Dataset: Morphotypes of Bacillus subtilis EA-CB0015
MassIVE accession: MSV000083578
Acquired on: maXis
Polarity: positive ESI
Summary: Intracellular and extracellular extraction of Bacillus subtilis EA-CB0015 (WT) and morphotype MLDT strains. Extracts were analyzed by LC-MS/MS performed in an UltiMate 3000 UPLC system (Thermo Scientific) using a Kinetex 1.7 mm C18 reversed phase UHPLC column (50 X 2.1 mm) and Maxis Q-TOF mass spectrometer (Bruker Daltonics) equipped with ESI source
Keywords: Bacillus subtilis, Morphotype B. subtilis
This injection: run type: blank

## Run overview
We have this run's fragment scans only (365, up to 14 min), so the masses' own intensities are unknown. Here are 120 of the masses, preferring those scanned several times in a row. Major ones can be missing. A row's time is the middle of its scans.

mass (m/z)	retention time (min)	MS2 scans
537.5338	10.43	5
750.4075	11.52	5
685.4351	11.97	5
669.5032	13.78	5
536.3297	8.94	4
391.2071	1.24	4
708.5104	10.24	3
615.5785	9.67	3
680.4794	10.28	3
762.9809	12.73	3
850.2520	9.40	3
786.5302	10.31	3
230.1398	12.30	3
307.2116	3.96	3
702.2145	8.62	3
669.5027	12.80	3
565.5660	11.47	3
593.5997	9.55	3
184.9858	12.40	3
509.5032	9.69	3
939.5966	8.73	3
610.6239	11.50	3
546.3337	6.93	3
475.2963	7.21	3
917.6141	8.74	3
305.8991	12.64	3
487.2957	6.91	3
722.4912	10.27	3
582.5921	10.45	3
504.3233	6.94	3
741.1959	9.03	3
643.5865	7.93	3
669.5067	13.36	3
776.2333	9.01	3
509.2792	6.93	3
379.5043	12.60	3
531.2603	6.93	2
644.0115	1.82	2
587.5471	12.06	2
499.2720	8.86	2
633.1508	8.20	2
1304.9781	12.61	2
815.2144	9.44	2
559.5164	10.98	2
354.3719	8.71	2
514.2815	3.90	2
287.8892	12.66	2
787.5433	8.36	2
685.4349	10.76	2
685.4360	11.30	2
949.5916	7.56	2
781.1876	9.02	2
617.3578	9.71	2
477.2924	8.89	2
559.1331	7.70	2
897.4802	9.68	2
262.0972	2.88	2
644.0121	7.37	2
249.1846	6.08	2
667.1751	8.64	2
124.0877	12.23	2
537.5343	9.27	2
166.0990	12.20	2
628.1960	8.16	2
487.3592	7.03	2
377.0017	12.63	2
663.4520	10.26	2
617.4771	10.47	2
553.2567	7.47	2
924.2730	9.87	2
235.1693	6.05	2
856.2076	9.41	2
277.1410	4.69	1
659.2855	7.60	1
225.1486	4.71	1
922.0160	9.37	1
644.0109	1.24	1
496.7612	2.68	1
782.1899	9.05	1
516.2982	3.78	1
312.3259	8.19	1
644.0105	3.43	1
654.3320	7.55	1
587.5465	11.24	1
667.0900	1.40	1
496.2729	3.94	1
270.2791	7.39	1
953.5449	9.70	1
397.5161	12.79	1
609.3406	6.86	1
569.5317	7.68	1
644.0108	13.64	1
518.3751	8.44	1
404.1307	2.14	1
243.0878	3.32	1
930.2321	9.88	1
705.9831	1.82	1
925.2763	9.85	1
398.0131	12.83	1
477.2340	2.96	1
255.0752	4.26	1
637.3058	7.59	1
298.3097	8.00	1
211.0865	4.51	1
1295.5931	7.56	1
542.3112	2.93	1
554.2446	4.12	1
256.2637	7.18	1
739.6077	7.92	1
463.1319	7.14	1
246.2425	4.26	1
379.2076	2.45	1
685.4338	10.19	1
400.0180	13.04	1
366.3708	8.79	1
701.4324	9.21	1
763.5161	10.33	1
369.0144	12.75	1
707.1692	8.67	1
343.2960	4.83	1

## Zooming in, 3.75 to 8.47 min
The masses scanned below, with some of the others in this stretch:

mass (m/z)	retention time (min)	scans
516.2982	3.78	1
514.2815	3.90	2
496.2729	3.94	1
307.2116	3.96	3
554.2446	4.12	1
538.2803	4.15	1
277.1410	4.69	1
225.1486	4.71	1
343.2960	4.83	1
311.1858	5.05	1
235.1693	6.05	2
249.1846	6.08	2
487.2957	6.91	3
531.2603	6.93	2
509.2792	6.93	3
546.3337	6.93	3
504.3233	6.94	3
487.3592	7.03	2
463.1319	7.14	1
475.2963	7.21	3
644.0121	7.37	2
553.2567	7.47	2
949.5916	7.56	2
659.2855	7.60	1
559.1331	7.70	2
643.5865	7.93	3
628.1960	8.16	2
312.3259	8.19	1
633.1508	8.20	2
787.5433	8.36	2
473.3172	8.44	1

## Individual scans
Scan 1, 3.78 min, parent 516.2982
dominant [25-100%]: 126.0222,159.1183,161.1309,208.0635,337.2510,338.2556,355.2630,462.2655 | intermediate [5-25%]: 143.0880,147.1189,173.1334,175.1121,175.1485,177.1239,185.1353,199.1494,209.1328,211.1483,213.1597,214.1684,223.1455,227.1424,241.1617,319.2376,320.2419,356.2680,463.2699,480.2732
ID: Likely formula C26H45NO7S ([M+H]+, ion C26H46NO7S+).
Annotated peaks:
126.0222: C2H8NO3S+
143.0880: C8H15S+
159.1183: C12H15+
173.1334: C13H17+
175.1121: C12H15O+
175.1485: C13H19+
185.1353: C11H21S+
199.1494: C15H19+
208.0635: C7H14NO4S+
209.1328: C16H17+
211.1483: C16H19+
227.1424: C16H19O+
241.1617: C14H25OS+
337.2510: C24H33O+
355.2630: C24H35O2+

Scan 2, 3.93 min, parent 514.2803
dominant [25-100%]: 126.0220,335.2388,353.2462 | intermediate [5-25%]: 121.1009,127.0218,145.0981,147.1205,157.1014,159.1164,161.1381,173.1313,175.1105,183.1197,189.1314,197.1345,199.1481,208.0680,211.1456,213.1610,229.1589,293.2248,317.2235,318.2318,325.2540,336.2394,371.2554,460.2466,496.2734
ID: Likely formula C26H43NO7S ([M+H]+, ion C26H44NO7S+). Class: Steroids and steroid derivatives.
Possible structures for C26H43NO7S [M+H]+ (probability):
CC(CCC(=O)NCCS(=O)(=O)O)C1CCC2C3C(=O)C(O)C4CC(O)CCC4(C)C3CCC12C (in silico) (0.12)
7-oxo-taurodeoxycholate, CC(CCC(=O)NCCS(=O)(=O)O)C1CCC2C3C(=O)CC4CC(O)CCC4(C)C3CC(O)C12C (0.05)
none of these (0.83)
Annotated peaks:
121.1009: C9H13+
126.0220: C2H8NO3S+
127.0218: C6H7OS+
147.1205: C8H19S+
157.1014: C12H13+
159.1164: C12H15+
183.1197: C11H19S+
189.1314: C10H21OS+
197.1345: C15H17+
199.1481: C15H19+
229.1589: C16H21O+
353.2462: C24H33O2+
496.2734: C26H42NO6S+ (loss of H2O)

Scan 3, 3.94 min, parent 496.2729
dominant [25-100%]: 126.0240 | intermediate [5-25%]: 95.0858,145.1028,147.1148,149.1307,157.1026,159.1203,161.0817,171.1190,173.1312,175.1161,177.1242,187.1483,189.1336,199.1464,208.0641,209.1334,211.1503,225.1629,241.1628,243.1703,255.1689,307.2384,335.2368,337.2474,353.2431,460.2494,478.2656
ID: Comes out with scan 2, and together they fit one molecule, C26H43NO7S, as [M+H]+ there and [M+H-H2O]+ here. That would make the ion C26H42NO6S+.

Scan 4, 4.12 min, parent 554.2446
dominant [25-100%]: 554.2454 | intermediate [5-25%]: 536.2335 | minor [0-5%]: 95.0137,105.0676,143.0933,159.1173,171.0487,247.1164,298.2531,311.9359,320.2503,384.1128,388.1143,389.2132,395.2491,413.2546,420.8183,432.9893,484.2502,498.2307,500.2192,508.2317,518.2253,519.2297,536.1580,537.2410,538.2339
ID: Neutral losses: H2O to 536.2335, 2 H2O to 518.2253. Low-mass fragments fit 159.1173 C12H15+, 95.0137 C5H3O2+. Ranked ion formulas (unconfirmed): C30H34F2N3O5+ 0.17. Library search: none.

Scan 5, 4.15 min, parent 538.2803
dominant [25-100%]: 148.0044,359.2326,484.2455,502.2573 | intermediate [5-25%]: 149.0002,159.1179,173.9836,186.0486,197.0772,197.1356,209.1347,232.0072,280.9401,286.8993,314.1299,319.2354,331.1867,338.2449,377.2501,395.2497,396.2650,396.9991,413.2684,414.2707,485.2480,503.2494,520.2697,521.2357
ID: Formula C26H45NO7S, ion [M+Na]+. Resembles Taurocholic acid (CC(CCC(=O)NCCS(=O)(=O)O)C1CCC2C3C(O)CC4CC(O)CCC4(C)C3CC(O)C12C) but not peak for peak; possibly an isomer. (Lipids and lipid-like molecules / Steroids and steroid derivatives).
Annotated peaks:
159.1179: C12H15+
414.2707: C22H40NO4S+
520.2697: C26H43NNaO6S+ (loss of H2O)

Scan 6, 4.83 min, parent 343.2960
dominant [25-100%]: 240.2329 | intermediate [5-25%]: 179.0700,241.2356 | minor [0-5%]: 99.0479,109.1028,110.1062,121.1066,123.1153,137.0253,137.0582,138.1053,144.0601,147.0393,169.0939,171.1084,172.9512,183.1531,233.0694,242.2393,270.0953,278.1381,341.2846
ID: Best ion formula, uncertain: C19H39N2O3+.
Annotated peaks:
240.2329: C15H30NO+

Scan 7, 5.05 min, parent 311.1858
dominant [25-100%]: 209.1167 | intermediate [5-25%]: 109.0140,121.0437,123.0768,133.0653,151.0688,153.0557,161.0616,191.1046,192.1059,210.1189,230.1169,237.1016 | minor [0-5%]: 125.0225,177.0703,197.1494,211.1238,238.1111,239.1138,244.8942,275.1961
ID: Likely formula C17H26O5 ([M+H]+, ion C17H27O5+). A better scan would help confirm this.
Annotated peaks:
109.0140: C2H5O5+
125.0225: C6H5O3+
133.0653: C9H9O+
153.0557: C8H9O3+
161.0616: C10H9O2+
209.1167: C12H17O3+

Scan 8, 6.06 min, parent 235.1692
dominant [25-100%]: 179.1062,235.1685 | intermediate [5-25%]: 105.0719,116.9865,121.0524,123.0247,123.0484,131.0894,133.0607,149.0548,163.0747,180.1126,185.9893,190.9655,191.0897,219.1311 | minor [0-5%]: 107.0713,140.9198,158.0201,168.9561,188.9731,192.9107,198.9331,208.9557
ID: Likely formula C15H22O2 ([M+H]+, ion C15H23O2+).
Annotated peaks:
163.0747: C10H11O2+ (loss of C5H12)
179.1062: C11H15O2+ (loss of C4H8)
235.1685: precursor

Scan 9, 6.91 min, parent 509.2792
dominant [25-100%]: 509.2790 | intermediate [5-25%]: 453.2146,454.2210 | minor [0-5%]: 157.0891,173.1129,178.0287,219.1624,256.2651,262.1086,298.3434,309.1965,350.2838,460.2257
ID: [M+Na]+ of C29H43O4P; best candidate, uncertain: CC(C)(C)c1cc2c(c(C(C)(C)C)c1)OP(=O)(O)Oc1c(cc(C(C)(C)C)cc1C(C)(C)C)C2. This ion alone may not settle the call.
Annotated peaks:
453.2146: C25H35NaO4P+ (loss of C4H8)
509.2790: precursor

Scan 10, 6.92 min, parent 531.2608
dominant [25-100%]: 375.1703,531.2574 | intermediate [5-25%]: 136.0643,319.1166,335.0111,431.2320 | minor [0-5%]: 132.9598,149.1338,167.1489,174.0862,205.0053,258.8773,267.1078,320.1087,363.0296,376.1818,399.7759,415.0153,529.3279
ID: Elutes with scan 9, and the two masses fit one molecule, C29H43O4P, as [M+Na]+ there and [M+2Na-H]+ here. Without that clue: Low-mass fragments fit 174.0862 C6H12N3O3+, 149.1338 C11H17+. No confident formula. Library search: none.

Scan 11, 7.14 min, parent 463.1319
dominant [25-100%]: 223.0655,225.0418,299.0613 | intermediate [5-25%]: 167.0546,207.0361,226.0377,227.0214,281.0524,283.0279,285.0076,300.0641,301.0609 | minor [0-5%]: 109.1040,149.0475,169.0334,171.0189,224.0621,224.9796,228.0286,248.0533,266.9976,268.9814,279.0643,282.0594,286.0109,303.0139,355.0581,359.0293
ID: No confident formula. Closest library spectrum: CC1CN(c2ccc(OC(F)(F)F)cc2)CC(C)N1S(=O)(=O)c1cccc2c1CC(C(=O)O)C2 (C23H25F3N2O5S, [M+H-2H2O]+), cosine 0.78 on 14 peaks; too weak to name it.

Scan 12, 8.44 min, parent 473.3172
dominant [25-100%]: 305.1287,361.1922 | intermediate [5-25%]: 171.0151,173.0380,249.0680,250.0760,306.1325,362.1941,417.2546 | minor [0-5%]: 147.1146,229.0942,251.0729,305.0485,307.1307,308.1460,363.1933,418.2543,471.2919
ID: Likely formula C29H45O3P ([M+H]+, ion C29H46O3P+).
Possible structures for C29H45O3P [M+H]+ (probability):
CC(C)(C)c1ccc(OP(C)(=O)Oc2ccc(C(C)(C)C)cc2C(C)(C)C)c(C(C)(C)C)c1 (0.25)
bis(2,4-ditert-butylphenyl) methyl phosphite, COP(Oc1ccc(C(C)(C)C)cc1C(C)(C)C)Oc1ccc(C(C)(C)C)cc1C(C)(C)C (0.14)
Cc1cc(C(C)(C)C)c(OP(O)Oc2ccc(C(C)(C)C)cc2C(C)(C)C)c(C(C)(C)C)c1 (0.11)
none of these (0.50)
Annotated peaks:
249.0680: C13H14O3P+
305.1287: C17H22O3P+
361.1922: C21H30O3P+
417.2546: C25H38O3P+ (loss of C4H8)

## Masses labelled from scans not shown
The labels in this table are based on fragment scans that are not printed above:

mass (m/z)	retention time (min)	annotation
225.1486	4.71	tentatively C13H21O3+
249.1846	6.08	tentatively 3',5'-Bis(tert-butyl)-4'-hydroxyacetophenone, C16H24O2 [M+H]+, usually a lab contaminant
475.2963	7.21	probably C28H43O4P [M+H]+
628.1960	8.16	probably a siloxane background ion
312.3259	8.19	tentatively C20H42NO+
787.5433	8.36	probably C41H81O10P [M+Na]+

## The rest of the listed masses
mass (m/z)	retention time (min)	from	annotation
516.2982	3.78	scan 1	probably C26H45NO7S [M+H]+
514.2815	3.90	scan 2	probably C26H43NO7S [M+H]+
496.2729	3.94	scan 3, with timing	probably [M+H-H2O]+ of the molecule that gives 514.2815 (C26H43NO7S)
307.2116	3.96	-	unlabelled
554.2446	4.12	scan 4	unlabelled
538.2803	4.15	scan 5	tentatively Taurocholic acid or an isomer, C26H45NO7S [M+Na]+
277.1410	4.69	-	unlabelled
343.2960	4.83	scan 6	tentatively C19H39N2O3+
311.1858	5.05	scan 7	probably C17H26O5 [M+H]+
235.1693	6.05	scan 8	probably C15H22O2 [M+H]+
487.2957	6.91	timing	probably [M+H]+ of the molecule that gives 509.2792 (C29H43O4P), usually a lab contaminant
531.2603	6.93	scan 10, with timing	probably [M+2Na-H]+ of the molecule that gives 509.2792 (C29H43O4P), usually a lab contaminant
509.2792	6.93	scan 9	tentatively CC(C)(C)c1cc2c(c(C(C)(C)C)c1)OP(=O)(O)Oc1c(cc(C(C)(C)C)cc1C(C)(C)C)C2, C29H43O4P [M+Na]+, usually a lab contaminant
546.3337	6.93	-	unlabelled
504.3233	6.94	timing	probably [M+NH4]+ of the molecule that gives 509.2792 (C29H43O4P), usually a lab contaminant
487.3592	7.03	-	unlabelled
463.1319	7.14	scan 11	unlabelled
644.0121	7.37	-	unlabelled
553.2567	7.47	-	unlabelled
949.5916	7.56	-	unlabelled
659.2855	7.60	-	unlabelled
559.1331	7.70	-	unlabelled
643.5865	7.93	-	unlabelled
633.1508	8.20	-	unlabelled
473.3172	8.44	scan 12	probably C29H45O3P [M+H]+

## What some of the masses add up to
- At 3.90 min, 2 masses probably come from one molecule, C26H43NO7S: 514.2815 [M+H]+ and 496.2729 [M+H-H2O]+.
- At 6.93 min, 4 masses probably come from one molecule, tentatively CC(C)(C)c1cc2c(c(C(C)(C)C)c1)OP(=O)(O)Oc1c(cc(C(C)(C)C)cc1C(C)(C)C)C2 (C29H43O4P), usually a lab contaminant: 509.2792 [M+Na]+, 487.2957 [M+H]+, 504.3233 [M+NH4]+ and 531.2603 [M+2Na-H]+.